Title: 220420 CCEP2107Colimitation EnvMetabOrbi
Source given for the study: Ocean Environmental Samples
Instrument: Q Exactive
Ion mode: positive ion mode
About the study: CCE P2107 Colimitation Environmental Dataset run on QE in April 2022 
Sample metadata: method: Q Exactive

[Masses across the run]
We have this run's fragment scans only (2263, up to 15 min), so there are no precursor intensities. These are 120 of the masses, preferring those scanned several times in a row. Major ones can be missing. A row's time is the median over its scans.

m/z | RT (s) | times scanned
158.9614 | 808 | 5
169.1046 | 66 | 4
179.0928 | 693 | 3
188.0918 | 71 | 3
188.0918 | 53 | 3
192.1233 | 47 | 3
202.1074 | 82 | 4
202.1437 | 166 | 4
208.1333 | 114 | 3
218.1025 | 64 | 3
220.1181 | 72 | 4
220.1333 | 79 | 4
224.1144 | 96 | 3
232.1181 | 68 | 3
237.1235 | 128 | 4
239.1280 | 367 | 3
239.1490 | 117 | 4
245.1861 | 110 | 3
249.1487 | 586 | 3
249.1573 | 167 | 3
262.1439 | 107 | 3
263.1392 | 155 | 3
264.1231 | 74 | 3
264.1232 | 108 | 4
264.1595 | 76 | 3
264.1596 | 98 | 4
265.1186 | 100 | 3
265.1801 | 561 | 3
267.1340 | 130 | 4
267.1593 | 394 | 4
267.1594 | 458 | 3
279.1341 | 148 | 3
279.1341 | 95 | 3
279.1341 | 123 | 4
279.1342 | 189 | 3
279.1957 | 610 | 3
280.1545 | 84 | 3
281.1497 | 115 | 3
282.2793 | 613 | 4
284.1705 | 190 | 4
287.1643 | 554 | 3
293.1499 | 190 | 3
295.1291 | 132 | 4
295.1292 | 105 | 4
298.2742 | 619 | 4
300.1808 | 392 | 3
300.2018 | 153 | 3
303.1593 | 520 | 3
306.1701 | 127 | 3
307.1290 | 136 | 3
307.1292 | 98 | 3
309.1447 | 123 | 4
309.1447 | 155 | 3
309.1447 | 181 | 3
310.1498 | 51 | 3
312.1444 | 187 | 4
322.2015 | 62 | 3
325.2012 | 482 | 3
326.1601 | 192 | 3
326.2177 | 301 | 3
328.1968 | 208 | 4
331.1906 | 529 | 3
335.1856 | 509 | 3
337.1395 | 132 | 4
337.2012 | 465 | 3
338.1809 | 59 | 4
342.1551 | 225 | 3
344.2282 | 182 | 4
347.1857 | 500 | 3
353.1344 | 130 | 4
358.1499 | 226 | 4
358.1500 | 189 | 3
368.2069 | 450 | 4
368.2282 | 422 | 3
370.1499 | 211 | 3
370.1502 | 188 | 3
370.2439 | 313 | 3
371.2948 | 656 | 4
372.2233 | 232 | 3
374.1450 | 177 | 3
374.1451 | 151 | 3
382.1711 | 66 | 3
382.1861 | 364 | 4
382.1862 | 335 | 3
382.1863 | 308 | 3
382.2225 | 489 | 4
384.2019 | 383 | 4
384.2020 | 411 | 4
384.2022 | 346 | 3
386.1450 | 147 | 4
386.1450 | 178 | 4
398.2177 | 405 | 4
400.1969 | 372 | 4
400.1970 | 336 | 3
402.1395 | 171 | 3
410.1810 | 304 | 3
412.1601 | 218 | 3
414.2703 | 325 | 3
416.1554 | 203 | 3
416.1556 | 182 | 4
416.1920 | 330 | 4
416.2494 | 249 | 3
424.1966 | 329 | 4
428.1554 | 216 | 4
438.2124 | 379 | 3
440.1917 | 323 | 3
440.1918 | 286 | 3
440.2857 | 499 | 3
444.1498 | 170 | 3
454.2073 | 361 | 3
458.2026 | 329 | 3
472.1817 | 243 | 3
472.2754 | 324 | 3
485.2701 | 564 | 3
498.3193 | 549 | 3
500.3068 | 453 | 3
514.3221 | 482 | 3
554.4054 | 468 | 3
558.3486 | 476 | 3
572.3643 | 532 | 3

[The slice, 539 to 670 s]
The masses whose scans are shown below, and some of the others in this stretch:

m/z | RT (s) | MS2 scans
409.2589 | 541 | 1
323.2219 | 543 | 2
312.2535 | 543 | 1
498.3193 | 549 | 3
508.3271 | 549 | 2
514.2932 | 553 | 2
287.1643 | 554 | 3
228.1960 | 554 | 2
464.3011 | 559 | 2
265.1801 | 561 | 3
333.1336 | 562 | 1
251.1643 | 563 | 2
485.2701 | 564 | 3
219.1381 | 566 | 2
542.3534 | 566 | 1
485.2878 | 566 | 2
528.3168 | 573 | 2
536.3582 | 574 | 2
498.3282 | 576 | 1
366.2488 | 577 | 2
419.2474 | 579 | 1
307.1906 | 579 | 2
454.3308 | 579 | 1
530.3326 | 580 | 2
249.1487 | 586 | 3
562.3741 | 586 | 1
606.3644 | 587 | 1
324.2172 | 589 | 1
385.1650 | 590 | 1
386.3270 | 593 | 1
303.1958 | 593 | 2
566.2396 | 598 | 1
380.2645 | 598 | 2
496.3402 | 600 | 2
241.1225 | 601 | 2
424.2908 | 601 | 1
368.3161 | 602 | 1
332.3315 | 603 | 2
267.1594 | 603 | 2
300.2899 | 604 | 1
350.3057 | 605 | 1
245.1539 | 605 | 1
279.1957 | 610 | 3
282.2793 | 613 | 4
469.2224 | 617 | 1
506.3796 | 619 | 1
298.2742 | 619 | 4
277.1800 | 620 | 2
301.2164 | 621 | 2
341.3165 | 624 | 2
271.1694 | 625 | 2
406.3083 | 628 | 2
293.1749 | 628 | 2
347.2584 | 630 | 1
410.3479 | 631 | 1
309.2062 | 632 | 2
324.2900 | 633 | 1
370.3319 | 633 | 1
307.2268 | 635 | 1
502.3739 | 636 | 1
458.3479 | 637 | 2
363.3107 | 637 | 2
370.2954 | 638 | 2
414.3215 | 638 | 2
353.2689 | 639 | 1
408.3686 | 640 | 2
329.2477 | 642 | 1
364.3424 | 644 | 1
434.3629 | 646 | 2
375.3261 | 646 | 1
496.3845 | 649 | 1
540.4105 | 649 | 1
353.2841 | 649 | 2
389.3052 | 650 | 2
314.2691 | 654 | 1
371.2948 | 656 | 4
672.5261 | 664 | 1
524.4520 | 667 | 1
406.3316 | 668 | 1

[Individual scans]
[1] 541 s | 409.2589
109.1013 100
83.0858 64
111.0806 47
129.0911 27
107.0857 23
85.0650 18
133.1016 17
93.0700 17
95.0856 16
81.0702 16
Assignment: Ion C23H37O6+, likely [M+H]+ of C23H36O6; structure open.
Annotated peaks: 133.1016 C10H13+; 129.0911 C7H13O2+; 111.0806 C7H11O+; 109.1013 C8H13+; 107.0857 C8H11+; 95.0856 C7H11+; 93.0700 C7H9+; 85.0650 C5H9O+; 83.0858 C6H11+; 81.0702 C6H9+

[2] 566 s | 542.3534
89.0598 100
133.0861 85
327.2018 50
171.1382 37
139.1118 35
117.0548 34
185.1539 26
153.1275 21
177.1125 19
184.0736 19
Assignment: Ion C25H52NO11+, likely [M+NH4]+ of C25H48O11; structure open.
Annotated peaks: 327.2018 C14H31O8+; 185.1539 C11H21O2+; 177.1125 C8H17O4+; 171.1382 C10H19O2+; 153.1275 C10H17O+; 139.1118 C9H15O+; 133.0861 C6H13O3+; 117.0548 C5H9O3+; 89.0598 C4H9O2+

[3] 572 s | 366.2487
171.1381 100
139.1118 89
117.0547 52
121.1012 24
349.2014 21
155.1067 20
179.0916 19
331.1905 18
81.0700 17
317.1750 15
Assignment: Ion C17H36NO7+, likely [M+NH4]+ of C17H32O7; structure open.
Annotated peaks: 179.0916 C7H15O5+; 171.1381 C10H19O2+; 155.1067 C9H15O2+; 139.1118 C9H15O+; 121.1012 C9H13+; 117.0547 C5H9O3+; 81.0700 C6H9+

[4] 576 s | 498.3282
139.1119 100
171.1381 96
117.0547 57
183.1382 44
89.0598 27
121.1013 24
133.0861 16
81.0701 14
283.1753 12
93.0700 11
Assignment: Ion C23H48NO10+, likely [M+NH4]+ of C23H44O10; structure open.
Annotated peaks: 283.1753 C12H27O7+; 183.1382 C11H19O2+; 171.1381 C10H19O2+; 139.1119 C9H15O+; 133.0861 C6H13O3+; 121.1013 C9H13+; 117.0547 C5H9O3+; 93.0700 C7H9+; 89.0598 C4H9O2+; 81.0701 C6H9+

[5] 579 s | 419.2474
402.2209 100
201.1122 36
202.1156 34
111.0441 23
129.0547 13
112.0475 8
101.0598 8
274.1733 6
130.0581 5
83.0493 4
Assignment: Best ion formula, uncertain: C20H36NO8+. The selected precursor is its M+1 isotope peak.

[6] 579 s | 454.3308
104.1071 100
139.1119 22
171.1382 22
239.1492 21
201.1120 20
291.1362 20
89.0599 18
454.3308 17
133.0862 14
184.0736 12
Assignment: Ion C22H49NO6P+, likely [M+H]+ of C22H48NO6P; structure open.
Annotated peaks: 454.3308 C22H49NO6P+ precursor; 184.0736 C5H15NO4P+; 171.1382 C10H19O2+; 139.1119 C9H15O+; 104.1071 C5H14NO+

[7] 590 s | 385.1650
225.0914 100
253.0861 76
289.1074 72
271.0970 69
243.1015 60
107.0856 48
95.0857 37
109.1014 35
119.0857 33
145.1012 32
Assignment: Ion formula C22H25O6+; adduct and structure open.
Annotated peaks: 289.1074 C16H17O5+ (C6H8O lost); 271.0970 C16H15O4+; 253.0861 C16H13O3+; 243.1015 C15H15O3+; 225.0914 C15H13O2+; 145.1012 C11H13+; 119.0857 C9H11+; 109.1014 C8H13+; 107.0856 C8H11+; 95.0857 C7H11+

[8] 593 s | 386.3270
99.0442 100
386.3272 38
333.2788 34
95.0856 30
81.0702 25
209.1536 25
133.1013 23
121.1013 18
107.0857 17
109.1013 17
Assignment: Best ion formula, uncertain: C22H44NO4+.
Annotated peaks: 386.3272 C22H44NO4+ precursor; 333.2788 C22H37O2+ (2 H2O + NH3 lost); 209.1536 C13H21O2+; 133.1013 C10H13+; 121.1013 C9H13+; 109.1013 C8H13+; 107.0857 C8H11+; 99.0442 C5H7O2+; 95.0856 C7H11+; 81.0702 C6H9+

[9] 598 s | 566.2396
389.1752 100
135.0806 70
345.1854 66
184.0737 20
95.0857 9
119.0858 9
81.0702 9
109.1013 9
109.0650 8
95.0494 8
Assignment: Formula candidates: C31H36NO9+ 0.58. Under C31H36NO9+: fragments: 389.1752 C25H25O4+, 345.1854 C24H25O2+, 135.0806 C9H11O+, 119.0858 C9H11+, 109.1013 C8H13+, 109.0650 C7H9O+, 95.0857 C7H11+, 95.0494 C6H7O+, 81.0702 C6H9+.

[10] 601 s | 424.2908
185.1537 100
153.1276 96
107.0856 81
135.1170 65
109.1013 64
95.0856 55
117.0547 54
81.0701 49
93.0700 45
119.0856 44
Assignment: Ion C20H42NO8+, likely [M+NH4]+ of C20H38O8; structure open.
Annotated peaks: 185.1537 C11H21O2+; 153.1276 C10H17O+; 135.1170 C10H15+; 119.0856 C9H11+; 117.0547 C5H9O3+; 109.1013 C8H13+; 107.0856 C8H11+; 95.0856 C7H11+; 93.0700 C7H9+; 81.0701 C6H9+

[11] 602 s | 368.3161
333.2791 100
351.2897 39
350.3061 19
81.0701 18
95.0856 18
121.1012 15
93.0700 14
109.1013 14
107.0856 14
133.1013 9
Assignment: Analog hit: 5-(1,2,4a,5-tetramethyl-7-oxo-3,4,8,8a-tetrahydro-2H-naphthalen-1-yl)-3-methylpentanoic acid | CC1=CC(=O)CC2C1(C)CCC(C)C2(C)CCC(C)CC(=O)O | [M+NH4]+ | delta +30.0470 | +C2H6. That gives C22H38O3 ([M+NH4]+). The scaffold is a hypothesis.
Annotated peaks: 351.2897 C22H39O3+ (NH3 lost); 333.2791 C22H37O2+ (H2O + NH3 lost); 133.1013 C10H13+; 121.1012 C9H13+; 109.1013 C8H13+; 107.0856 C8H11+; 95.0856 C7H11+; 93.0700 C7H9+; 81.0701 C6H9+

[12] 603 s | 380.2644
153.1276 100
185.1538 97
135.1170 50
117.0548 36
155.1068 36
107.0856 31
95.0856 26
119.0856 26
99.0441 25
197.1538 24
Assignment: Ion C18H38NO7+, likely [M+NH4]+ of C18H34O7; structure open.
Annotated peaks: 197.1538 C12H21O2+; 185.1538 C11H21O2+; 155.1068 C9H15O2+; 153.1276 C10H17O+; 135.1170 C10H15+; 119.0856 C9H11+; 117.0548 C5H9O3+; 107.0856 C8H11+; 99.0441 C5H7O2+; 95.0856 C7H11+

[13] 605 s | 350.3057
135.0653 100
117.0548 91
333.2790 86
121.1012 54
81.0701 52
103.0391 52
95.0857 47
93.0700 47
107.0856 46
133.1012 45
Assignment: Ion formula C22H40NO2+; adduct and structure open.
Annotated peaks: 333.2790 C22H37O2+ (NH3 lost); 133.1012 C10H13+; 121.1012 C9H13+; 107.0856 C8H11+; 95.0857 C7H11+; 93.0700 C7H9+; 81.0701 C6H9+

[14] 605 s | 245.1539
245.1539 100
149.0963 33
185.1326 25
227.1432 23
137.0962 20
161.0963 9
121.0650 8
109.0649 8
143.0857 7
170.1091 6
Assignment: Ion formula C16H21O2+; adduct and structure open.
Annotated peaks: 245.1539 C16H21O2+ precursor; 227.1432 C16H19O+ (H2O lost); 185.1326 C14H17+ (C2H4O2 lost); 170.1091 C13H14+•; 161.0963 C11H13O+ (C5H8O lost); 149.0963 C10H13O+ (C6H8O lost); 143.0857 C11H11+; 137.0962 C9H13O+; 121.0650 C8H9O+; 109.0649 C7H9O+

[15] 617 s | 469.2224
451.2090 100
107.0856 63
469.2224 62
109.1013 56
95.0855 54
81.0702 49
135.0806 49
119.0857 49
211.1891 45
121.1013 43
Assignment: Best ion formula, uncertain: C27H33O7+.
Annotated peaks: 469.2224 C27H33O7+ precursor; 135.0806 C9H11O+; 121.1013 C9H13+; 119.0857 C9H11+; 109.1013 C8H13+; 107.0856 C8H11+; 95.0855 C7H11+; 81.0702 C6H9+

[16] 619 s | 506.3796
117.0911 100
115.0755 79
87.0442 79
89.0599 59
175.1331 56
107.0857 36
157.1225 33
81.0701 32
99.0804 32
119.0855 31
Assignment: Low-mass fragments fit 157.1225 C9H17O2+, 119.0855 C9H11+, 117.0911 C6H13O2+, 115.0755 C6H11O2+, 107.0857 C8H11+, 99.0804 C6H11O+, 89.0599 C4H9O2+, 87.0442 C4H7O2+, 81.0701 C6H9+.

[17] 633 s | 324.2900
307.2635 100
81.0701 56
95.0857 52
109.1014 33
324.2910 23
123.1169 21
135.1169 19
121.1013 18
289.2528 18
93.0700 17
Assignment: Ion formula C20H38NO2+; adduct and structure open.
Annotated peaks: 324.2910 C20H38NO2+ precursor; 307.2635 C20H35O2+ (NH3 lost); 289.2528 C20H33O+ (H2O + NH3 lost); 135.1169 C10H15+; 123.1169 C9H15+; 121.1013 C9H13+; 109.1014 C8H13+; 95.0857 C7H11+; 93.0700 C7H9+; 81.0701 C6H9+

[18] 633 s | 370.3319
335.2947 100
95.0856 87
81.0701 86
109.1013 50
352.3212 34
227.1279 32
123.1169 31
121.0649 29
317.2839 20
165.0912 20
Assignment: Ion formula C22H44NO3+; adduct and structure open.
Annotated peaks: 352.3212 C22H42NO2+ (H2O lost); 335.2947 C22H39O2+ (H2O + NH3 lost); 317.2839 C22H37O+ (2 H2O + NH3 lost); 165.0912 C10H13O2+; 123.1169 C9H15+; 121.0649 C8H9O+; 109.1013 C8H13+; 95.0856 C7H11+; 81.0701 C6H9+

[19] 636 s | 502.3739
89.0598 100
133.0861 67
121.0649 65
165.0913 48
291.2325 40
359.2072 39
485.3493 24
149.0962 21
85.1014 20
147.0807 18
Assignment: Ion formula C27H52NO7+; adduct and structure open.
Annotated peaks: 359.2072 C18H31O7+; 165.0913 C10H13O2+; 149.0962 C10H13O+; 147.0807 C10H11O+; 121.0649 C8H9O+; 85.1014 C6H13+

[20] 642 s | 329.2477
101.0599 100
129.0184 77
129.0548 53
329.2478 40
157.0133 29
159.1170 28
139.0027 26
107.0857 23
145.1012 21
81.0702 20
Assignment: Ion formula C22H33O2+; adduct and structure open.
Annotated peaks: 329.2478 C22H33O2+ precursor; 159.1170 C12H15+; 145.1012 C11H13+; 107.0857 C8H11+; 101.0599 C5H9O2+; 81.0702 C6H9+

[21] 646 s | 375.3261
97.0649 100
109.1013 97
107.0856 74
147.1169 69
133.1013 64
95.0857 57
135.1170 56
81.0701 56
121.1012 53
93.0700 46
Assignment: Ion formula C25H43O2+; adduct and structure open.
Annotated peaks: 147.1169 C11H15+; 135.1170 C10H15+; 133.1013 C10H13+; 121.1012 C9H13+; 109.1013 C8H13+; 107.0856 C8H11+; 97.0649 C6H9O+; 95.0857 C7H11+; 93.0700 C7H9+; 81.0701 C6H9+

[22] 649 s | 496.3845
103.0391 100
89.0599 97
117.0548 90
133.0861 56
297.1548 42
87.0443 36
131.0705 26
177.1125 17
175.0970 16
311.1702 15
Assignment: Ion C25H54NO8+, likely [M+NH4]+ of C25H50O8; structure open.
Annotated peaks: 311.1702 C13H27O8+; 297.1548 C12H25O8+; 177.1125 C8H17O4+; 175.0970 C8H15O4+; 133.0861 C6H13O3+; 131.0705 C6H11O3+; 117.0548 C5H9O3+; 103.0391 C4H7O3+; 89.0599 C4H9O2+; 87.0443 C4H7O2+

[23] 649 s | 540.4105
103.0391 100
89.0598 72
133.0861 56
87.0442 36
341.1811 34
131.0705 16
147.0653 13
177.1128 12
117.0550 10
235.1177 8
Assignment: Ion C27H58NO9+, likely [M+NH4]+ of C27H54O9; structure open.
Possible structures for C27H54O9 [M+NH4]+ (probability): CCCCCCCCCCCCCOCCOCCOCCOCCOCCOCCOCC(=O)O (0.13); something else (0.87)
Annotated peaks: 341.1811 C14H29O9+; 235.1177 C10H19O6+; 177.1128 C8H17O4+; 147.0653 C6H11O4+; 133.0861 C6H13O3+; 131.0705 C6H11O3+; 117.0550 C5H9O3+; 103.0391 C4H7O3+; 89.0598 C4H9O2+; 87.0442 C4H7O2+

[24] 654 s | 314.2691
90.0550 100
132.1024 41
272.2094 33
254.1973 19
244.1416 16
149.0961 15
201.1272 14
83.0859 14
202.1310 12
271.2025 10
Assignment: Ion C18H36NO3+, likely [M+H]+ of C18H35NO3; structure open.
Annotated peaks: 149.0961 C10H13O+; 132.1024 C6H14NO2+; 90.0550 C3H8NO2+; 83.0859 C6H11+

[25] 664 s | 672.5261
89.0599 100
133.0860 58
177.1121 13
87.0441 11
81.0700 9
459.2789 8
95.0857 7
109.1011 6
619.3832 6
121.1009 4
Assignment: Ion C34H74NO11+, likely [M+NH4]+ of C34H70O11; structure open.
Possible structures for C34H70O11 [M+NH4]+ (probability): CCCCCCCCCCCCCCOCCOCCOCCOCCOCCOCCOCCOCCOCCOCCO (0.28); CCCCCCCCCCCCC(C)OCCOCCOCCOCCOCCOCCOCCOCCOCCOCCO (in silico) (0.05); something else (0.67)
Annotated peaks: 177.1121 C8H17O4+; 133.0860 C6H13O3+; 109.1011 C8H13+; 95.0857 C7H11+; 89.0599 C4H9O2+; 87.0441 C4H7O2+; 81.0700 C6H9+

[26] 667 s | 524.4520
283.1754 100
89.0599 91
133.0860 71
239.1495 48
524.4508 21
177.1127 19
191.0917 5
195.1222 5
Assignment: Ion C28H62NO7+, likely [M+NH4]+ of C28H58O7; structure open.
Possible structures for C28H58O7 [M+NH4]+ (probability): CCCCCCCCCCCCCCCCOCCOCCOCCOCCOCCOCCO (0.45); CCCCCCCCCCCCCCC(C)OCCOCCOCCOCCOCCOCCO (in silico) (0.04); something else (0.51)
Annotated peaks: 524.4508 C28H62NO7+ precursor; 283.1754 C12H27O7+; 239.1495 C10H23O6+; 195.1222 C8H19O5+; 191.0917 C8H15O5+

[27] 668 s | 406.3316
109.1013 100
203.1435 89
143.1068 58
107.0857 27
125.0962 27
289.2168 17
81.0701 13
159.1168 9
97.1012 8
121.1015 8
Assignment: Ion C25H44NO3+, likely [M+NH4]+ of C25H40O3; structure open.
Annotated peaks: 289.2168 C19H29O2+; 203.1435 C14H19O+; 159.1168 C12H15+; 143.1068 C8H15O2+; 125.0962 C8H13O+; 121.1015 C9H13+; 109.1013 C8H13+; 107.0857 C8H11+; 97.1012 C7H13+; 81.0701 C6H9+

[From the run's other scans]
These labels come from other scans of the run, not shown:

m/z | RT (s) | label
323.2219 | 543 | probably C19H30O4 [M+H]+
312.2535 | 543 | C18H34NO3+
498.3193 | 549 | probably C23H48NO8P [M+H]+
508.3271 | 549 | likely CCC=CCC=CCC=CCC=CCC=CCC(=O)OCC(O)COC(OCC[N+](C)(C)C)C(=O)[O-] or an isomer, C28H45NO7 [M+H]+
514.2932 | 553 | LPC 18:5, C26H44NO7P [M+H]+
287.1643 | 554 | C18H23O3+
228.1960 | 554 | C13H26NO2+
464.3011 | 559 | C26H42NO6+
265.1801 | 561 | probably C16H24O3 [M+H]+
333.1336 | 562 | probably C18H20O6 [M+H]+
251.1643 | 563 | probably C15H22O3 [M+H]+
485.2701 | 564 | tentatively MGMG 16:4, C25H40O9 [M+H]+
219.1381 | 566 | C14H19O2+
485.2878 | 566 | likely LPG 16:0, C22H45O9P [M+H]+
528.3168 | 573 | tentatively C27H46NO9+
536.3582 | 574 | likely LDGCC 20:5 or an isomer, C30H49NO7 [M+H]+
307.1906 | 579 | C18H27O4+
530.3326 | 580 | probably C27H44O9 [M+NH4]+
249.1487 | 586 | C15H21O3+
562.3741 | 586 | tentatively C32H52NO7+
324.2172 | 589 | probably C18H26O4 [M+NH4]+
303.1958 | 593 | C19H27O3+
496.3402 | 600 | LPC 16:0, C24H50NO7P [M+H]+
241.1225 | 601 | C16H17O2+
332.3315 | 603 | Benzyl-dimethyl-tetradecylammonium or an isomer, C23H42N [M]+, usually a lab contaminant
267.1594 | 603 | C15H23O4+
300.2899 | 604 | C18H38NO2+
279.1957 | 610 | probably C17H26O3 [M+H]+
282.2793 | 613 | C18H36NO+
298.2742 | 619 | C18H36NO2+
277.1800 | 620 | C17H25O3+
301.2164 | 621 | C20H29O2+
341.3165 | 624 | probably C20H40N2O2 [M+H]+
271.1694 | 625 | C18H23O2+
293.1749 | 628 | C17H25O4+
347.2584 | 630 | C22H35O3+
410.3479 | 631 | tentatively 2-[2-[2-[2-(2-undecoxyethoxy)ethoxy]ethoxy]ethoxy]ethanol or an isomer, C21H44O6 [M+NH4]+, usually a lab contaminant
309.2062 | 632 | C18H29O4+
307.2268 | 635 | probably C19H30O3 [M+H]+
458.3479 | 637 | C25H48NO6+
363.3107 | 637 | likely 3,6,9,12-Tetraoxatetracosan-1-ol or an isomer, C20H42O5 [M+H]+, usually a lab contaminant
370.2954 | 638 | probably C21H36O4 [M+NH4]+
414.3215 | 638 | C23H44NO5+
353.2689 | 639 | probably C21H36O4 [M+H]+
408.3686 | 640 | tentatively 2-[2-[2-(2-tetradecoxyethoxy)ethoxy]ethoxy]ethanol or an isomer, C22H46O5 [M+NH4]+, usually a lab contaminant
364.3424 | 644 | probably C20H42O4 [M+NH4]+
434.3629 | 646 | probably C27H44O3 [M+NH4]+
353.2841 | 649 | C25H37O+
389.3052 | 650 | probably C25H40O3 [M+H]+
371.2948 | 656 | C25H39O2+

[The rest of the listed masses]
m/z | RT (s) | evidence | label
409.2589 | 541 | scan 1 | probably C23H36O6 [M+H]+
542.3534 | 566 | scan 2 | probably C25H48O11 [M+NH4]+, in a PEG-type series, so probably a contaminant
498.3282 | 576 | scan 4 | probably C23H44O10 [M+NH4]+, in a PEG-type series, so probably a contaminant
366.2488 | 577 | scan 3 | probably C17H32O7 [M+NH4]+, in a PEG-type series, so probably a contaminant
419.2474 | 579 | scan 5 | perhaps an isotope peak of C20H36NO8+
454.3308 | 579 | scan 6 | probably C22H48NO6P [M+H]+
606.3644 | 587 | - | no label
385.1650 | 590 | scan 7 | C22H25O6+
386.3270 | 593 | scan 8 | tentatively C22H44NO4+
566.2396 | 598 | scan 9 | no label
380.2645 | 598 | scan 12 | probably C18H34O7 [M+NH4]+
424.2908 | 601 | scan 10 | probably C20H38O8 [M+NH4]+
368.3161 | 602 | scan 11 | probably C22H38O3 [M+NH4]+
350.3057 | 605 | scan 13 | C22H40NO2+
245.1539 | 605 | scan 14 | C16H21O2+
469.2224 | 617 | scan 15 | tentatively C27H33O7+
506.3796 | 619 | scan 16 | no label
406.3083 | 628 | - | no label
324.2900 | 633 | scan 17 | C20H38NO2+
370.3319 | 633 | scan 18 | C22H44NO3+
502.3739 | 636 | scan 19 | C27H52NO7+
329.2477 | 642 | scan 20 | C22H33O2+
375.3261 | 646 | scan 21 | C25H43O2+
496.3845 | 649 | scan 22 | probably C25H50O8 [M+NH4]+
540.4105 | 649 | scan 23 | probably C27H54O9 [M+NH4]+
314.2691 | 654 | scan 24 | probably C18H35NO3 [M+H]+
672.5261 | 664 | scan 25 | probably C34H70O11 [M+NH4]+
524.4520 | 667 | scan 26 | probably C28H58O7 [M+NH4]+
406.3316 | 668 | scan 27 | probably C25H40O3 [M+NH4]+